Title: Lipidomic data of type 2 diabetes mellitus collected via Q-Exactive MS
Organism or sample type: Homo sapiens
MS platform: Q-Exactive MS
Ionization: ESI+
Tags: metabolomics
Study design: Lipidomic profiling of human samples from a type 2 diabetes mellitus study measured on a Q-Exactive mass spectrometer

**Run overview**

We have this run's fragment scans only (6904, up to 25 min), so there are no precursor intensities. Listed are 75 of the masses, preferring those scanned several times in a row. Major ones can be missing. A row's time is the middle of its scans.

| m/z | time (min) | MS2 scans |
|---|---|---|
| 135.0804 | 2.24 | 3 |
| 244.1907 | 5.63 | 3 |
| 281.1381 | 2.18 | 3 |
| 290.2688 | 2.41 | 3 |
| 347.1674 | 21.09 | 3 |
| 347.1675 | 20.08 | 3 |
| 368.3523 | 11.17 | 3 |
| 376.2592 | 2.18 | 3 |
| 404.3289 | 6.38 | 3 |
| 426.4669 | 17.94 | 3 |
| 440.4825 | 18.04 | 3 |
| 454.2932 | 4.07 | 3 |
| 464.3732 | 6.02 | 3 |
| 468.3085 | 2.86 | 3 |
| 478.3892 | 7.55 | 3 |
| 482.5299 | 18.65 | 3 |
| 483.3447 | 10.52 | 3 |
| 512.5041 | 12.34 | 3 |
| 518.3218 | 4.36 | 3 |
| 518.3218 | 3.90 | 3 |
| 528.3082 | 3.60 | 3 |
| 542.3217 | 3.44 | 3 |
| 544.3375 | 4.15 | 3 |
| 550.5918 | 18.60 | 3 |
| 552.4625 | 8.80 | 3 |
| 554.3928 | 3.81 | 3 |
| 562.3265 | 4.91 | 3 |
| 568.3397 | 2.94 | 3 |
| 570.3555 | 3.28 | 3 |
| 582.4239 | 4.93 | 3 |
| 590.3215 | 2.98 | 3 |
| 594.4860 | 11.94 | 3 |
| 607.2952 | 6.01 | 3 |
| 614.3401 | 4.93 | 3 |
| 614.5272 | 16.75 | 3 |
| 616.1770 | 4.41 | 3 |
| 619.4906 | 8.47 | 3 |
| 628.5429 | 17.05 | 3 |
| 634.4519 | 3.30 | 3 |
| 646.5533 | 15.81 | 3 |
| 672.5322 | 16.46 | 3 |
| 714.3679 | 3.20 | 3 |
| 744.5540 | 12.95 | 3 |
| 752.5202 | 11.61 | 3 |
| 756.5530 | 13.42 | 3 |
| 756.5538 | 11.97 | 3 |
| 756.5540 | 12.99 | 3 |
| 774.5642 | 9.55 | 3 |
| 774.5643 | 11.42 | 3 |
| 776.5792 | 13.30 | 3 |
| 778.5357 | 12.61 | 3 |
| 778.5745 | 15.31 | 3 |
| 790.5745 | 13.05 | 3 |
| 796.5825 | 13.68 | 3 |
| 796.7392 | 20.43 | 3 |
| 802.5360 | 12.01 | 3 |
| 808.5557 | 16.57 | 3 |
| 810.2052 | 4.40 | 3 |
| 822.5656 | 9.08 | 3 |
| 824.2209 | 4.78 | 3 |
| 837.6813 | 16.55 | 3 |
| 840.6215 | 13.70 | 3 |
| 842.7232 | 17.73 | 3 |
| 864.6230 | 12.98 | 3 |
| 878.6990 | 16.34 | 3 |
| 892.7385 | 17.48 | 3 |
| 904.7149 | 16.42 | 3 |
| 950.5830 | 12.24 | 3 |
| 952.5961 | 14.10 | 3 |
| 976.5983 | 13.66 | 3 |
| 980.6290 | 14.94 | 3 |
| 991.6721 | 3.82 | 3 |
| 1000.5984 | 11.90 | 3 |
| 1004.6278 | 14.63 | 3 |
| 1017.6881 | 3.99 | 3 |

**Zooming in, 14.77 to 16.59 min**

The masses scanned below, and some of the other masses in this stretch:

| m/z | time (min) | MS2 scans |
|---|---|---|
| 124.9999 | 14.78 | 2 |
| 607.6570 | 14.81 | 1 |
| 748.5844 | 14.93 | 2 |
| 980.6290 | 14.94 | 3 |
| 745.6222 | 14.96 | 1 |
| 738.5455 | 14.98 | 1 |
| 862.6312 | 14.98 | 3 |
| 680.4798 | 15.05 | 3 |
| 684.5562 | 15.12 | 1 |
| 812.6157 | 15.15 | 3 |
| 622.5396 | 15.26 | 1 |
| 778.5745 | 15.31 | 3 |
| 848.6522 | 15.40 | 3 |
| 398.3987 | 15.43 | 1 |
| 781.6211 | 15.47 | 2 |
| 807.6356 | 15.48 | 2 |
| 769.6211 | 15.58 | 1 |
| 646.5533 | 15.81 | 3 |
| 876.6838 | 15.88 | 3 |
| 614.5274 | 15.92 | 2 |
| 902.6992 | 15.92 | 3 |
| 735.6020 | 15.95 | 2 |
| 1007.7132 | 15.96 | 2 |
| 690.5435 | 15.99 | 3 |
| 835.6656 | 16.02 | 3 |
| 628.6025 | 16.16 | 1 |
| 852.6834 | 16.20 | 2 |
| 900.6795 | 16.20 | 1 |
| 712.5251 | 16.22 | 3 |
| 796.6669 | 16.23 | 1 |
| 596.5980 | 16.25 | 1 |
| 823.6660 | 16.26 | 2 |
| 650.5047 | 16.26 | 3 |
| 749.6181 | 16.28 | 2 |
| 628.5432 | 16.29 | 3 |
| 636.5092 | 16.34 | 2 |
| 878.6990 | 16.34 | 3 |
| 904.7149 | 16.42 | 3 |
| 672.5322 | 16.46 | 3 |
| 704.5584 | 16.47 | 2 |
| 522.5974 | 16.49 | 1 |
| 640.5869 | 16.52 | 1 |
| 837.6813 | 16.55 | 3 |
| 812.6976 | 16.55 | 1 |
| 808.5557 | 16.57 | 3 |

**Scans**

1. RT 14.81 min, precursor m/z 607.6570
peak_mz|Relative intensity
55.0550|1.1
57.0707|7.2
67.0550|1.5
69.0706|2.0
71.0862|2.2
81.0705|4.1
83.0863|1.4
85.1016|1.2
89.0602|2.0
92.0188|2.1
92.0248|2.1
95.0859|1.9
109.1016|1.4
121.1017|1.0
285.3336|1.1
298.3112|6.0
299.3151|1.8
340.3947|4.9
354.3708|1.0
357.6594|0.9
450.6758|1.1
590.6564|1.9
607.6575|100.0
Low-mass fragments fit 121.1017 C9H13+, 109.1016 C8H13+, 95.0859 C7H11+, 92.0248 C4H2N3+, 89.0602 C4H9O2+, 85.1016 C6H13+, 83.0863 C6H11+, 81.0705 C6H9+, 71.0862 C5H11+, 69.0706 C5H9+. Possible markers: 89.0602 (polyethylene glycol unit).

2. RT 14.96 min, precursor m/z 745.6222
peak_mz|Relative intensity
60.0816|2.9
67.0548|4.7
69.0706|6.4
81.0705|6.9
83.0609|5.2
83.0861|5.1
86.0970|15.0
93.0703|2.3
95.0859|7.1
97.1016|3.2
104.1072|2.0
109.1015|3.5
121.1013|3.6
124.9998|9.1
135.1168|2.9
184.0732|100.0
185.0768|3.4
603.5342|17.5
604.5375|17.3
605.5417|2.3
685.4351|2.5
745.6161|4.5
[M+H]+ of SM 37:1;O2, C42H85N2O6P (rule-based lipid annotation).
Assigned peaks: m/z 67.0548 C5H7+ | m/z 69.0706 C5H9+ | m/z 81.0705 C6H9+ | m/z 83.0609 C4H7N2+ | m/z 83.0861 C6H11+ | m/z 86.0970 C5H12N+ | m/z 95.0859 C7H11+ | m/z 124.9998 C2H6O4P+ | m/z 184.0732 C5H15NO4P+ | m/z 745.6161 C42H86N2O6P+ (precursor)

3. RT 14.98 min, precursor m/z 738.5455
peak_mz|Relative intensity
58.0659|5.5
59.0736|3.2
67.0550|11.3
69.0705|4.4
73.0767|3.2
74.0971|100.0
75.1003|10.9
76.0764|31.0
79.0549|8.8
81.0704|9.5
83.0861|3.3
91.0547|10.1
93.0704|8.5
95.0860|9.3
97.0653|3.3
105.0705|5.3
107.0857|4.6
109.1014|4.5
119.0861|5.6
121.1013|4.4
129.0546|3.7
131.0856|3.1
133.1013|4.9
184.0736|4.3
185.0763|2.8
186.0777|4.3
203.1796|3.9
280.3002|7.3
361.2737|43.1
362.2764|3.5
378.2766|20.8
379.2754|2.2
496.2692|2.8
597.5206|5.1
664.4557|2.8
Tentative composition C42H77NO7P+.
Assigned peaks: m/z 58.0659 C3H8N+ | m/z 67.0550 C5H7+ | m/z 69.0705 C5H9+ | m/z 74.0971 C4H12N+ | m/z 76.0764 C3H10NO+ | m/z 79.0549 C6H7+ | m/z 81.0704 C6H9+ | m/z 91.0547 C7H7+ | m/z 93.0704 C7H9+ | m/z 95.0860 C7H11+ | m/z 105.0705 C8H9+ | m/z 107.0857 C8H11+ | m/z 109.1014 C8H13+ | m/z 119.0861 C9H11+ | m/z 121.1013 C9H13+ | m/z 133.1013 C10H13+ | m/z 184.0736 C5H15NO4P+ | m/z 280.3002 C19H38N+ | m/z 361.2737 C23H37O3+ | m/z 378.2766 C23H38O4+•

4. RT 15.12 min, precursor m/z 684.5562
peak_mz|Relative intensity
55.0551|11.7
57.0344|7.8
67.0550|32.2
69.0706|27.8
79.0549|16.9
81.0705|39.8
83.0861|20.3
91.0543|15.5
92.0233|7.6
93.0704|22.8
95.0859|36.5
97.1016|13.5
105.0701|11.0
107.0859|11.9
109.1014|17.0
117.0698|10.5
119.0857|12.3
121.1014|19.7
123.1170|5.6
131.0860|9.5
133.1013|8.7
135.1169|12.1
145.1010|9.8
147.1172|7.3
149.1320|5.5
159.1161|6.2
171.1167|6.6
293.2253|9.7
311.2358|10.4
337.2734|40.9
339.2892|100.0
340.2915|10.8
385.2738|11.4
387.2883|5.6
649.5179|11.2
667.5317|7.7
[M+NH4]+ of DG 40:7, C43H70O5 (rule-based lipid annotation).
Assigned peaks: m/z 55.0551 C4H7+ | m/z 57.0344 C3H5O+ | m/z 67.0550 C5H7+ | m/z 69.0706 C5H9+ | m/z 79.0549 C6H7+ | m/z 81.0705 C6H9+ | m/z 83.0861 C6H11+ | m/z 91.0543 C7H7+ | m/z 93.0704 C7H9+ | m/z 95.0859 C7H11+ | m/z 97.1016 C7H13+ | m/z 105.0701 C8H9+ | m/z 107.0859 C8H11+ | m/z 109.1014 C8H13+ | m/z 117.0698 C9H9+ | m/z 119.0857 C9H11+ | m/z 121.1014 C9H13+ | m/z 123.1170 C9H15+ | m/z 131.0860 C10H11+ | m/z 133.1013 C10H13+ | m/z 135.1169 C10H15+ | m/z 145.1010 C11H13+ | m/z 147.1172 C11H15+ | m/z 149.1320 C11H17+ | m/z 171.1167 C13H15+ | m/z 385.2738 C25H37O3+ | m/z 667.5317 C43H71O5+ (NH3 lost)

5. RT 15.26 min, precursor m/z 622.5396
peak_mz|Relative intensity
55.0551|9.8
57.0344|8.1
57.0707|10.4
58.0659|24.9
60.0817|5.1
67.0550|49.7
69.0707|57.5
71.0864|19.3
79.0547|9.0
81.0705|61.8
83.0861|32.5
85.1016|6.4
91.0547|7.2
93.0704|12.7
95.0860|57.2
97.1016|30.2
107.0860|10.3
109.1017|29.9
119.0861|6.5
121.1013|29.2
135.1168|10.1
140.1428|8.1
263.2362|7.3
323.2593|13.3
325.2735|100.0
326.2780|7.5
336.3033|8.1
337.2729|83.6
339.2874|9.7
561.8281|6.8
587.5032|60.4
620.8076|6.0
Composition C38H72NO5+; not identified further. Class: Glycerolipids.
Assigned peaks: m/z 55.0551 C4H7+ | m/z 57.0344 C3H5O+ | m/z 57.0707 C4H9+ | m/z 67.0550 C5H7+ | m/z 69.0707 C5H9+ | m/z 71.0864 C5H11+ | m/z 79.0547 C6H7+ | m/z 81.0705 C6H9+ | m/z 83.0861 C6H11+ | m/z 85.1016 C6H13+ | m/z 91.0547 C7H7+ | m/z 93.0704 C7H9+ | m/z 95.0860 C7H11+ | m/z 97.1016 C7H13+ | m/z 107.0860 C8H11+ | m/z 109.1017 C8H13+ | m/z 119.0861 C9H11+ | m/z 121.1013 C9H13+ | m/z 135.1168 C10H15+ | m/z 323.2593 C20H35O3+

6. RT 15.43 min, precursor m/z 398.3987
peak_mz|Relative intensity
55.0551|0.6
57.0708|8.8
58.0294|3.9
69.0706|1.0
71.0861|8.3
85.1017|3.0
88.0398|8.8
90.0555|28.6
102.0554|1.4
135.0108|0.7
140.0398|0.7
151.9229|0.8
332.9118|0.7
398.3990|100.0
Ion C25H52NO2+, likely [M+H]+ of C25H51NO2; structure open.
Assigned peaks: m/z 57.0708 C4H9+ | m/z 58.0294 C2H4NO+ | m/z 71.0861 C5H11+ | m/z 85.1017 C6H13+ | m/z 88.0398 C3H6NO2+ | m/z 90.0555 C3H8NO2+ | m/z 102.0554 C4H8NO2+ | m/z 398.3990 C25H52NO2+ (precursor)

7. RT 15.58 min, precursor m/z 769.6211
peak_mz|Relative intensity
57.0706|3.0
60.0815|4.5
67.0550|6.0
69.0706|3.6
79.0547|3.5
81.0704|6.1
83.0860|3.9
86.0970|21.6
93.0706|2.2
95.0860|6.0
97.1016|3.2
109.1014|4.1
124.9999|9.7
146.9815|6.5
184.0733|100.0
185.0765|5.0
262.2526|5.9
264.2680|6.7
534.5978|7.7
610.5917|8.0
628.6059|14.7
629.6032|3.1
Composition C44H86N2O6P+; not identified further.
Assigned peaks: m/z 60.0815 C3H10N+ | m/z 67.0550 C5H7+ | m/z 81.0704 C6H9+ | m/z 86.0970 C5H12N+ | m/z 95.0860 C7H11+ | m/z 109.1014 C8H13+ | m/z 124.9999 C2H6O4P+ | m/z 184.0733 C5H15NO4P+ | m/z 534.5978 C37H76N+ | m/z 628.6059 C42H78NO2+ (C2H8NO4P lost)

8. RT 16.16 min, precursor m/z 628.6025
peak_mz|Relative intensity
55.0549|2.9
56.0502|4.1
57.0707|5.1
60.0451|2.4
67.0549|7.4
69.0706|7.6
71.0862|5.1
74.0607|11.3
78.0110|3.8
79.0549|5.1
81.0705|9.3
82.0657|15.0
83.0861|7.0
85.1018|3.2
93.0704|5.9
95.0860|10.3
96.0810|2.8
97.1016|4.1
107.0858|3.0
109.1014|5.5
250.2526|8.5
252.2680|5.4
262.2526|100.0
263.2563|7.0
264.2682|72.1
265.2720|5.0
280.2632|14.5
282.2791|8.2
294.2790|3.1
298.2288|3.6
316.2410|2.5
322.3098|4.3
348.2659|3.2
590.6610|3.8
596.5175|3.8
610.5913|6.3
[M+H-H2O]+ of Cer 42:3;O2, C42H79NO3 (rule-based lipid annotation).
Assigned peaks: m/z 56.0502 C3H6N+ | m/z 57.0707 C4H9+ | m/z 67.0549 C5H7+ | m/z 69.0706 C5H9+ | m/z 71.0862 C5H11+ | m/z 74.0607 C3H8NO+ | m/z 79.0549 C6H7+ | m/z 81.0705 C6H9+ | m/z 82.0657 C5H8N+ | m/z 83.0861 C6H11+ | m/z 93.0704 C7H9+ | m/z 95.0860 C7H11+ | m/z 97.1016 C7H13+ | m/z 109.1014 C8H13+ | m/z 282.2791 C18H36NO+

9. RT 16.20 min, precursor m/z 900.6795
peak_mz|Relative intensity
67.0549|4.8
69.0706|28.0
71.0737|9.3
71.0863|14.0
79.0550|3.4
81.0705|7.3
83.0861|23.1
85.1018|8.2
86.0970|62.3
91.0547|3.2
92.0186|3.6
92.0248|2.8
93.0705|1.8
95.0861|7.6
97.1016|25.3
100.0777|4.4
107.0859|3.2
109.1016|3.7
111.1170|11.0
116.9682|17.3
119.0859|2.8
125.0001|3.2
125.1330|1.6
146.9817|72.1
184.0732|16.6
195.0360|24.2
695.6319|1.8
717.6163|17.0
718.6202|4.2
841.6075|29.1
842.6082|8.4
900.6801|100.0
Probably PC O-44:5, C52H96NO7P, as [M+Na]+. Another ion of the same compound would help confirm this.
Assigned peaks: m/z 67.0549 C5H7+ | m/z 69.0706 C5H9+ | m/z 71.0863 C5H11+ | m/z 79.0550 C6H7+ | m/z 81.0705 C6H9+ | m/z 83.0861 C6H11+ | m/z 85.1018 C6H13+ | m/z 86.0970 C5H12N+ | m/z 91.0547 C7H7+ | m/z 95.0861 C7H11+ | m/z 97.1016 C7H13+ | m/z 107.0859 C8H11+ | m/z 109.1016 C8H13+ | m/z 111.1170 C8H15+ | m/z 146.9817 C2H5NaO4P+ | m/z 900.6801 C52H96NNaO7P+ (precursor)

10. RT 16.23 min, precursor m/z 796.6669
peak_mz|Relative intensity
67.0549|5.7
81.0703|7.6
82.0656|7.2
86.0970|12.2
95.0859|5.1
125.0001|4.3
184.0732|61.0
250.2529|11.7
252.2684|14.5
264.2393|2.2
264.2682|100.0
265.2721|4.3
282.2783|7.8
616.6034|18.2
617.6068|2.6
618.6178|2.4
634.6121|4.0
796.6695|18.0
[M+H]+ of HexCer 18:1;O2/23:1, C47H89NO8 (rule-based lipid annotation). Double-bond positions are not determined.
Assigned peaks: m/z 67.0549 C5H7+ | m/z 81.0703 C6H9+ | m/z 82.0656 C5H8N+ | m/z 95.0859 C7H11+ | m/z 250.2529 C17H32N+ | m/z 616.6034 C41H78NO2+ (C6H12O6 lost) | m/z 796.6695 C47H90NO8+ (precursor)

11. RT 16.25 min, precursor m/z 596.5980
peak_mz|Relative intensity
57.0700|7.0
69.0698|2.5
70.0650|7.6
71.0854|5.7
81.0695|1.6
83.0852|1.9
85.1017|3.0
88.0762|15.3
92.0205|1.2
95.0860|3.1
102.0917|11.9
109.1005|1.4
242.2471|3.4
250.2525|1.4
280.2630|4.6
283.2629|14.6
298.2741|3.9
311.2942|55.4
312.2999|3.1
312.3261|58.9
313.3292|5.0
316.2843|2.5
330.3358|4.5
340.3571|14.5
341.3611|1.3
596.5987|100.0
Composition C38H78NO3+; not identified further. Class: Fatty Acyls.
Assigned peaks: m/z 57.0700 C4H9+ | m/z 69.0698 C5H9+ | m/z 71.0854 C5H11+ | m/z 85.1017 C6H13+ | m/z 95.0860 C7H11+ | m/z 298.2741 C18H36NO2+ | m/z 312.3261 C20H42NO+ | m/z 596.5987 C38H78NO3+ (precursor)

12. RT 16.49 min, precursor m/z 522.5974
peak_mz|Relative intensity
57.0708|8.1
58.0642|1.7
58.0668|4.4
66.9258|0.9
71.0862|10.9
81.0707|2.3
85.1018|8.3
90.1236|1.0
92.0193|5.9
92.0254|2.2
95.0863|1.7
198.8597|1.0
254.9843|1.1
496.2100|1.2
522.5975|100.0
Composition C36H76N+; not identified further. Class: Organonitrogen compounds.
Assigned peaks: m/z 57.0708 C4H9+ | m/z 71.0862 C5H11+ | m/z 85.1018 C6H13+ | m/z 522.5975 C36H76N+ (precursor)

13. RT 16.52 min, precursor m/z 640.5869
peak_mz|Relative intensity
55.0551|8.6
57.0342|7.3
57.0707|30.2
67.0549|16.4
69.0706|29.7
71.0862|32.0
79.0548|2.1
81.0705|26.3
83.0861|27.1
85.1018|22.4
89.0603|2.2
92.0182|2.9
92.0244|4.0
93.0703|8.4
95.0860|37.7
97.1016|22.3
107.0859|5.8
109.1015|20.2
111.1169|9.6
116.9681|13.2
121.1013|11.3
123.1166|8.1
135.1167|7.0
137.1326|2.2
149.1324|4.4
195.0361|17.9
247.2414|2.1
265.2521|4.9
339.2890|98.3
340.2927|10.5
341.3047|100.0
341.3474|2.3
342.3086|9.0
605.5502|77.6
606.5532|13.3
The fragments point to diacylglycerol: DG 18:0_18:1, C39H74O5, [M+NH4]+. Double-bond positions are not determined.
Assigned peaks: m/z 55.0551 C4H7+ | m/z 57.0342 C3H5O+ | m/z 57.0707 C4H9+ | m/z 67.0549 C5H7+ | m/z 69.0706 C5H9+ | m/z 71.0862 C5H11+ | m/z 81.0705 C6H9+ | m/z 83.0861 C6H11+ | m/z 85.1018 C6H13+ | m/z 93.0703 C7H9+ | m/z 95.0860 C7H11+ | m/z 97.1016 C7H13+ | m/z 107.0859 C8H11+ | m/z 109.1015 C8H13+ | m/z 111.1169 C8H15+ | m/z 121.1013 C9H13+ | m/z 123.1166 C9H15+ | m/z 135.1167 C10H15+ | m/z 149.1324 C11H17+

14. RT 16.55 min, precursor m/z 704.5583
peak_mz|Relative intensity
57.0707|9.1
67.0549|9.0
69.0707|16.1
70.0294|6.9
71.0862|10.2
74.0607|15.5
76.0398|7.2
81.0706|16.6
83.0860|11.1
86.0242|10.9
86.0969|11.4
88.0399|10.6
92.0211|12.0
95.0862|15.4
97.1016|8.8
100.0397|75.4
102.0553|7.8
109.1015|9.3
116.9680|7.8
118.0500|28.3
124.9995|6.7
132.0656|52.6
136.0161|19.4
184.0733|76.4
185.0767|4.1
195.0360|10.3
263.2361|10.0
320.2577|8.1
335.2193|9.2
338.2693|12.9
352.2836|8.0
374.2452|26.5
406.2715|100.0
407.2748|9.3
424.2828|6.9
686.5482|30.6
ether phosphatidylcholine; PC O-31:1; C39H78NO7P; [M+H]+.
Assigned peaks: m/z 57.0707 C4H9+ | m/z 67.0549 C5H7+ | m/z 69.0707 C5H9+ | m/z 70.0294 C3H4NO+ | m/z 71.0862 C5H11+ | m/z 74.0607 C3H8NO+ | m/z 76.0398 C2H6NO2+ | m/z 81.0706 C6H9+ | m/z 83.0860 C6H11+ | m/z 86.0242 C3H4NO2+ | m/z 86.0969 C5H12N+ | m/z 88.0399 C3H6NO2+ | m/z 95.0862 C7H11+ | m/z 97.1016 C7H13+ | m/z 100.0397 C4H6NO2+ | m/z 102.0553 C4H8NO2+ | m/z 109.1015 C8H13+ | m/z 118.0500 C4H8NO3+ | m/z 124.9995 C2H6O4P+ | m/z 132.0656 C5H10NO3+ | m/z 136.0161 C3H7NO3P+ | m/z 184.0733 C5H15NO4P+ | m/z 338.2693 C20H36NO3+ | m/z 374.2452 C23H34O4+• | m/z 424.2828 C20H43NO6P+ | m/z 686.5482 C39H77NO6P+ (H2O lost)

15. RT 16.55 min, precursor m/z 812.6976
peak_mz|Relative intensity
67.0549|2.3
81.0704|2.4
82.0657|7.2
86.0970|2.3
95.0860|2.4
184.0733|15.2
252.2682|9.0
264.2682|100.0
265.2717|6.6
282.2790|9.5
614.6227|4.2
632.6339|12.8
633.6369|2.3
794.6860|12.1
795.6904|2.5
hexosylceramide; HexCer 18:1;O2/24:0; C48H93NO8; [M+H]+.
Assigned peaks: m/z 82.0657 C5H8N+

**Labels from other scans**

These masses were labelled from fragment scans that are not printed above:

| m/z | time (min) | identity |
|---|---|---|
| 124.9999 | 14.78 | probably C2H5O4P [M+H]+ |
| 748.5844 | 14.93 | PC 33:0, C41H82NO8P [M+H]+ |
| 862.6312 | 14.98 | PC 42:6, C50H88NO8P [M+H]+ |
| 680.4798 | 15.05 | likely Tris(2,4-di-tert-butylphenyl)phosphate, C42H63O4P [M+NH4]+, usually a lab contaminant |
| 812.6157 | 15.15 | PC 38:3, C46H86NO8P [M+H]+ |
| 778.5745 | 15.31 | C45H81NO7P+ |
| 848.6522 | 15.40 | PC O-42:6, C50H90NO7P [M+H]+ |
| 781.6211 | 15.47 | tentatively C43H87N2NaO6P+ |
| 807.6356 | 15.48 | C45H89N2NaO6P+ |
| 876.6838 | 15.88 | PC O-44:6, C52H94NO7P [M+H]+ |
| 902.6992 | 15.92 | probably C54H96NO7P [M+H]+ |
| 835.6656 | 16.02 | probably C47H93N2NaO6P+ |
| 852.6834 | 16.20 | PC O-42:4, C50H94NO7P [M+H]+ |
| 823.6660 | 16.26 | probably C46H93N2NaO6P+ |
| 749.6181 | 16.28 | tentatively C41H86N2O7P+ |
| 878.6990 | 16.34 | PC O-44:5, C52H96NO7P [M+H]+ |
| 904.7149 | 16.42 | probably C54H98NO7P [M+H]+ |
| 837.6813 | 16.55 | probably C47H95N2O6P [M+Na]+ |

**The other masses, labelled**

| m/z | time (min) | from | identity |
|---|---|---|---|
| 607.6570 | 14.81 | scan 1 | no label |
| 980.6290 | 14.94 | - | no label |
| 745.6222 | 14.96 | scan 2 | SM 37:1;O2, C42H85N2O6P [M+H]+ |
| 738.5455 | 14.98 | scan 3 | tentatively C42H77NO7P+ |
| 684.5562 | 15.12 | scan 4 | DG 40:7, C43H70O5 [M+NH4]+ |
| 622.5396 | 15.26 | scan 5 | C38H72NO5+ |
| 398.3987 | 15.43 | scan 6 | probably C25H51NO2 [M+H]+ |
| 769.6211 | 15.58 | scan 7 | C44H86N2O6P+ |
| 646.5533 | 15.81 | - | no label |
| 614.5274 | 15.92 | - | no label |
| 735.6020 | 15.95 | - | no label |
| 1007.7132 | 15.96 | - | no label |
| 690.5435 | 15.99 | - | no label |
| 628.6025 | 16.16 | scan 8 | Cer 42:3;O2, C42H79NO3 [M+H-H2O]+ |
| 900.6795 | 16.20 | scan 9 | likely PC O-44:5, C52H96NO7P [M+Na]+ |
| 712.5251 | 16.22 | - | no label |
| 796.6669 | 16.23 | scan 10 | HexCer 18:1;O2/23:1, C47H89NO8 [M+H]+ |
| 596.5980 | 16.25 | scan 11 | C38H78NO3+ |
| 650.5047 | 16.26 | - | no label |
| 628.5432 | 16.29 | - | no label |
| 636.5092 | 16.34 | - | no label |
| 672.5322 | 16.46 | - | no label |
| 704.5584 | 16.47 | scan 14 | PC O-31:1, C39H78NO7P [M+H]+ |
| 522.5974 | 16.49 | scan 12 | C36H76N+ |
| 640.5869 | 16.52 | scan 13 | DG 18:0_18:1, C39H74O5 [M+NH4]+ |
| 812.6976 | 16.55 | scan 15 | HexCer 18:1;O2/24:0, C48H93NO8 [M+H]+ |
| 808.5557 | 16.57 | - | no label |